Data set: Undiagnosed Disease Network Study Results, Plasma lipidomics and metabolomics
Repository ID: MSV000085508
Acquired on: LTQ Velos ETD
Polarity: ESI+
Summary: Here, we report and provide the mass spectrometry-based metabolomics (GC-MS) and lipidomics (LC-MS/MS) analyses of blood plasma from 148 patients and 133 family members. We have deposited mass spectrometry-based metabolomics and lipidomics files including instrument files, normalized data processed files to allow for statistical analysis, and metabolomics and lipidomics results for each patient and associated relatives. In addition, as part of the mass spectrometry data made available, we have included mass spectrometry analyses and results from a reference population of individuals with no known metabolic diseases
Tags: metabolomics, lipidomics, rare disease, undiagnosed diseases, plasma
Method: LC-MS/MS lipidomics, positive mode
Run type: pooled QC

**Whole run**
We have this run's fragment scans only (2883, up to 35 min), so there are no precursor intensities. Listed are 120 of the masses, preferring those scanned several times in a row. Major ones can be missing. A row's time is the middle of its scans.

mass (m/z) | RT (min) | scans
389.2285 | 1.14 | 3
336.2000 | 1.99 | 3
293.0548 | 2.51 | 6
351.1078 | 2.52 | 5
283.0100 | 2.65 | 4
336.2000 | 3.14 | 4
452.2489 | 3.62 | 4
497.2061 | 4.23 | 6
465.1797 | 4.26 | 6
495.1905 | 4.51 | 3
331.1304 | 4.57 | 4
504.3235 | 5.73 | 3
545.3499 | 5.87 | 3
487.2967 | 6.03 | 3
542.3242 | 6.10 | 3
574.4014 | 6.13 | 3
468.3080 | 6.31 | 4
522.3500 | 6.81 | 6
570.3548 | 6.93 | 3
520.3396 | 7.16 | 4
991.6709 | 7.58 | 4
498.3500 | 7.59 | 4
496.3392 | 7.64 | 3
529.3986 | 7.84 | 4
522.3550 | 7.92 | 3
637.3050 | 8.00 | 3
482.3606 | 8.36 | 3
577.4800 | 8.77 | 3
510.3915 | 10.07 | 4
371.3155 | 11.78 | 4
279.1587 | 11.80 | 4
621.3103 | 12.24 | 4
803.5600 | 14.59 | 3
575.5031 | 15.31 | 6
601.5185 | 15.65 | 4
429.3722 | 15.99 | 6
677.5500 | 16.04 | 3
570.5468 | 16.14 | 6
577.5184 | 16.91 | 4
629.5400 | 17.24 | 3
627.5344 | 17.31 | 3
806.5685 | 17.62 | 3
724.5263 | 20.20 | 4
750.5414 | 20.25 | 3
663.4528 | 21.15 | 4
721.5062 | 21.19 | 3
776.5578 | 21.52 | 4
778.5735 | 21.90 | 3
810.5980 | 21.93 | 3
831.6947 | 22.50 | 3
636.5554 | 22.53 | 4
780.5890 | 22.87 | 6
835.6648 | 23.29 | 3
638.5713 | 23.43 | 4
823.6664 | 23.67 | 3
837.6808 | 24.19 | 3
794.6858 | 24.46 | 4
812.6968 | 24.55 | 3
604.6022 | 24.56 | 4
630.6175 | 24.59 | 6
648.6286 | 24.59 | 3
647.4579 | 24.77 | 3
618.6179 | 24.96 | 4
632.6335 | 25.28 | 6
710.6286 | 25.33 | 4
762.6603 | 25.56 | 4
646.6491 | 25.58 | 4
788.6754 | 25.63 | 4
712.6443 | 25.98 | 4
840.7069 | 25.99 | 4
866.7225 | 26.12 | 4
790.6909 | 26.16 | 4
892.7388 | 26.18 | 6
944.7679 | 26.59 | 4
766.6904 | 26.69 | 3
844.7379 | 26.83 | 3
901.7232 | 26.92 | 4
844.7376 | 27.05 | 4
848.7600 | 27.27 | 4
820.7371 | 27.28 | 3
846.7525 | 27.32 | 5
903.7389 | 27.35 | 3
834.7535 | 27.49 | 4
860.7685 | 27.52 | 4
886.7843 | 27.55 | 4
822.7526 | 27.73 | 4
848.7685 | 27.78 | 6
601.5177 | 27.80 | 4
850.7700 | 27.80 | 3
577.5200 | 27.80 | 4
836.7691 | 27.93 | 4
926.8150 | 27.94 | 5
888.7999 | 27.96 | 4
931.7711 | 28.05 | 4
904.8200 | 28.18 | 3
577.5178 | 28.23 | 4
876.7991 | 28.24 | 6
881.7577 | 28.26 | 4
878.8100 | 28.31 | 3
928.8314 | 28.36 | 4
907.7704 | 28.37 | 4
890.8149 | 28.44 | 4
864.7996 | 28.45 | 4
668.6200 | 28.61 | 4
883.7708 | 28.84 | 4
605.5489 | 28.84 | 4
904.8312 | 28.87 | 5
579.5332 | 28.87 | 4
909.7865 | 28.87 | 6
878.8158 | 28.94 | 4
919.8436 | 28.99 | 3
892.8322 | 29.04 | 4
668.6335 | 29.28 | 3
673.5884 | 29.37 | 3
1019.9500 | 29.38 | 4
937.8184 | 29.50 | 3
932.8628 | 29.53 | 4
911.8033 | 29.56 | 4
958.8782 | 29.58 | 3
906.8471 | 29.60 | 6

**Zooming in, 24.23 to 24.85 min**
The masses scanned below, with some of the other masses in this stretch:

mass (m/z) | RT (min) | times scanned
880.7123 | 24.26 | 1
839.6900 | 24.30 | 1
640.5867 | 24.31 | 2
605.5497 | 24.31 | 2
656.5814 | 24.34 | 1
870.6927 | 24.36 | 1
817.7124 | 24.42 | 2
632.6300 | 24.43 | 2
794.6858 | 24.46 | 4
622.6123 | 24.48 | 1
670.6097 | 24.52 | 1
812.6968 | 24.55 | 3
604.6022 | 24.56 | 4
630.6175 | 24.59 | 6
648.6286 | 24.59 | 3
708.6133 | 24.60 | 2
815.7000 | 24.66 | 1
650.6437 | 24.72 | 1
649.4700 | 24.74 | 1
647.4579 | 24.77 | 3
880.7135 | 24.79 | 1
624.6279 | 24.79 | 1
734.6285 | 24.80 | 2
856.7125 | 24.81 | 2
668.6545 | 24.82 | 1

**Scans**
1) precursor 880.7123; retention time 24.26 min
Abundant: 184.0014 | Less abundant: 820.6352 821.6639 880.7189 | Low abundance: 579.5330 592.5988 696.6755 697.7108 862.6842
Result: Likely the lipid PC O-44:4 (C52H98NO7P, [M+H]+). This scan alone may not settle the call.
Assigned peaks: m/z 184.0014 C3H7NO6P+ | m/z 880.7189 C52H99NO7P+ (precursor)

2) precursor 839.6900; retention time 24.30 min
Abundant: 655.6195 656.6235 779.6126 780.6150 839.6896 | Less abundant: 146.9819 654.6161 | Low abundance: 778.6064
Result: Best ion formula, uncertain: C47H95N2NaO6P+. The selected precursor is its M+2 isotope peak.

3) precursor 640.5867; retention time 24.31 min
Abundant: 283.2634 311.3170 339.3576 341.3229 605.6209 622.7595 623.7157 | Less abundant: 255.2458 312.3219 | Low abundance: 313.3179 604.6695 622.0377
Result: Best ion formula, uncertain: C39H78NO5+.

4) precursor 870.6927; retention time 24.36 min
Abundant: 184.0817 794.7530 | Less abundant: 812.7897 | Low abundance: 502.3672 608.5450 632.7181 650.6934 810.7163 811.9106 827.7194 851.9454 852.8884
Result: Best ion formula, uncertain: C50H97NO8P+.

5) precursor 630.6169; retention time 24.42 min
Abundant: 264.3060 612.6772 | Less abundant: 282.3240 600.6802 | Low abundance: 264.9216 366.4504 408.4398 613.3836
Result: Ion formula C42H80NO2+; adduct and structure open. This scan alone may not settle the call. Some main peaks are unassigned, so the spectrum may be mixed.

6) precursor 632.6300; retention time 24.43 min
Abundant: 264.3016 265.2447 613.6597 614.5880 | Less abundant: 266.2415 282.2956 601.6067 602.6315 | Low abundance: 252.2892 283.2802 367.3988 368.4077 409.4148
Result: Likely inorganic or metal-containing ion. This scan alone may not settle the call.

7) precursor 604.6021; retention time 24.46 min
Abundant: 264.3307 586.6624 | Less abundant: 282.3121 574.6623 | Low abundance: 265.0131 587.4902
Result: Best ion formula, uncertain: C40H78NO2+. This scan alone may not settle the call. Some main peaks are unassigned, so the spectrum may be mixed.

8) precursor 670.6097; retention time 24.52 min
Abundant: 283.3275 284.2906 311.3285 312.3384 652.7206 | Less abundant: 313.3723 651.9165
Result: Ion formula C42H81NNaO3+; adduct and structure open. Another ion of the same compound would help confirm this.

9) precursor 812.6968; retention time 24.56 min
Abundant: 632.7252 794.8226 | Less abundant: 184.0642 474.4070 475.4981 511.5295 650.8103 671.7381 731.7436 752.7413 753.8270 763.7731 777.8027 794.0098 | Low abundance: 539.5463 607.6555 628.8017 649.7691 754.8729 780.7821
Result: Ion formula C48H94NO8+; adduct and structure open. This scan alone may not settle the call. Some main peaks are unassigned, so the spectrum may be mixed.

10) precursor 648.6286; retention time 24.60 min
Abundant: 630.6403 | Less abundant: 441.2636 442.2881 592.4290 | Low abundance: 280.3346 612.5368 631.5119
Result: Best ion formula, uncertain: C42H82NO3+. This scan alone may not settle the call. Some main peaks are unassigned, so the spectrum may be mixed.

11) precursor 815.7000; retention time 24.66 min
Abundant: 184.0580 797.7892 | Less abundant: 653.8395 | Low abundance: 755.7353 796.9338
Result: Best ion formula, uncertain: C47H96N2O6P+. This scan alone may not settle the call. Some main peaks are unassigned, so the spectrum may be mixed.

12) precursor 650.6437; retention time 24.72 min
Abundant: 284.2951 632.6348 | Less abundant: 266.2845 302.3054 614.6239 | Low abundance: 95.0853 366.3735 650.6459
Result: Tentatively the lipid Cer 42:1;O2 (C42H83NO3, [M+H]+).
Assigned peaks: m/z 266.2845 C18H36N+ | m/z 284.2951 C18H38NO+ | m/z 302.3054 C18H40NO2+ | m/z 614.6239 C42H80NO+ | m/z 632.6348 C42H82NO2+ | m/z 650.6459 C42H84NO3+ (precursor)

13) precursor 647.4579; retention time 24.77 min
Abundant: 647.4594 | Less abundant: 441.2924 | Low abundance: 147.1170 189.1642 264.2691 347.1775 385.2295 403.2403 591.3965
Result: C42H64O3P+; most likely C42H63O3P as [M+H]+. No structure assigned. Class: Benzene and substituted derivatives.
Chance of each structure for C42H63O3P [M+H]+: Irgafos 168, CC(C)(C)c1ccc(OP(Oc2ccc(C(C)(C)C)cc2C(C)(C)C)Oc2ccc(C(C)(C)C)cc2C(C)(C)C)c(C(C)(C)C)c1 0.42 | tris(3,5-ditert-butylphenyl) phosphite, CC(C)(C)c1cc(OP(Oc2cc(C(C)(C)C)cc(C(C)(C)C)c2)Oc2cc(C(C)(C)C)cc(C(C)(C)C)c2)cc(C(C)(C)C)c1 0.03 | something else 0.55
Assigned peaks: m/z 147.1170 C11H15+ | m/z 189.1642 C14H21+ | m/z 347.1775 C20H28O3P+ | m/z 403.2403 C24H36O3P+ | m/z 591.3965 C38H56O3P+ | m/z 647.4594 C42H64O3P+ (precursor)

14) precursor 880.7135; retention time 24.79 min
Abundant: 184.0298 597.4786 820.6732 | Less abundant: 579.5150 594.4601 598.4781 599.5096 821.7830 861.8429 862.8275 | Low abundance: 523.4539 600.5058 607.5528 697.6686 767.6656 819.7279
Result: Best ion formula, uncertain: C52H99NO7P+. This scan alone may not settle the call.
Assigned peaks: m/z 820.6732 C50H93O6P+•

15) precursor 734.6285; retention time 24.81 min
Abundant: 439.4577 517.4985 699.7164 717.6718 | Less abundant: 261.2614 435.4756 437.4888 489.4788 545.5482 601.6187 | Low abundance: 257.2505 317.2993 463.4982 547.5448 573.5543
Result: Ion formula C45H84NO6+; adduct and structure open. This scan alone may not settle the call.

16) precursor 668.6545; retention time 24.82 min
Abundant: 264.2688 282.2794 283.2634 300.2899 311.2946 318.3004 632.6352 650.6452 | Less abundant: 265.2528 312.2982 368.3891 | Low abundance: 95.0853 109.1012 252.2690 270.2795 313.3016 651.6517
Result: Likely the lipid Cer 42:0;O3 (C42H85NO4, [M+H]+).
Assigned peaks: m/z 252.2690 C17H34N+ | m/z 264.2688 C18H34N+ | m/z 265.2528 C18H33O+ | m/z 282.2794 C18H36NO+ | m/z 283.2634 C18H35O2+ | m/z 300.2899 C18H38NO2+ | m/z 311.2946 C20H39O2+ | m/z 318.3004 C18H40NO3+ | m/z 368.3891 C24H50NO+ | m/z 632.6352 C42H82NO2+ | m/z 650.6452 C42H84NO3+

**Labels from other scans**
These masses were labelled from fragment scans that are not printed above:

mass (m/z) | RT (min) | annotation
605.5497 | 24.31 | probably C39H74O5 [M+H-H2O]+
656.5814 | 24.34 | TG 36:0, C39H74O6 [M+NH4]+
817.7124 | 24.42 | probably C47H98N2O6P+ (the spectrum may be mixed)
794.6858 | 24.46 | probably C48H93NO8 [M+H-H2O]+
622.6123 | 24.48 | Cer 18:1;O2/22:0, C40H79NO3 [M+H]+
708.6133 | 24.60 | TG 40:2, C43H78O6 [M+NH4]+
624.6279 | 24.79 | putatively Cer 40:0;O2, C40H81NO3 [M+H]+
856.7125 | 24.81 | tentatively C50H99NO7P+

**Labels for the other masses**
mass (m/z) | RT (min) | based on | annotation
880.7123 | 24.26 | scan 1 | likely PC O-44:4, C52H98NO7P [M+H]+
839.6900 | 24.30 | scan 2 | perhaps an isotope peak of C47H95N2NaO6P+
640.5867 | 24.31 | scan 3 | tentatively C39H78NO5+
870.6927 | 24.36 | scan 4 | tentatively C50H97NO8P+
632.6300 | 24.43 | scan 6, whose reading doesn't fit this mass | unknown
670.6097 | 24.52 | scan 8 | probably C42H81NNaO3+
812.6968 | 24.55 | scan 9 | probably C48H94NO8+ (the spectrum may be mixed)
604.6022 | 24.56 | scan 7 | tentatively C40H78NO2+ (the spectrum may be mixed)
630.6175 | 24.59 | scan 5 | probably C42H80NO2+ (the spectrum may be mixed)
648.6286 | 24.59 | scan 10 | tentatively C42H82NO3+ (the spectrum may be mixed)
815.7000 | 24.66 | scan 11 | tentatively C47H96N2O6P+ (the spectrum may be mixed)
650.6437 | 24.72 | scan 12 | tentatively Cer 42:1;O2, C42H83NO3 [M+H]+
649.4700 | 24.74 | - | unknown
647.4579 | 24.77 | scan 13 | probably C42H63O3P [M+H]+
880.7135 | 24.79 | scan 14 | tentatively C52H99NO7P+
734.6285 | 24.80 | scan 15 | probably C45H84NO6+
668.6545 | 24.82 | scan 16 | likely Cer 42:0;O3, C42H85NO4 [M+H]+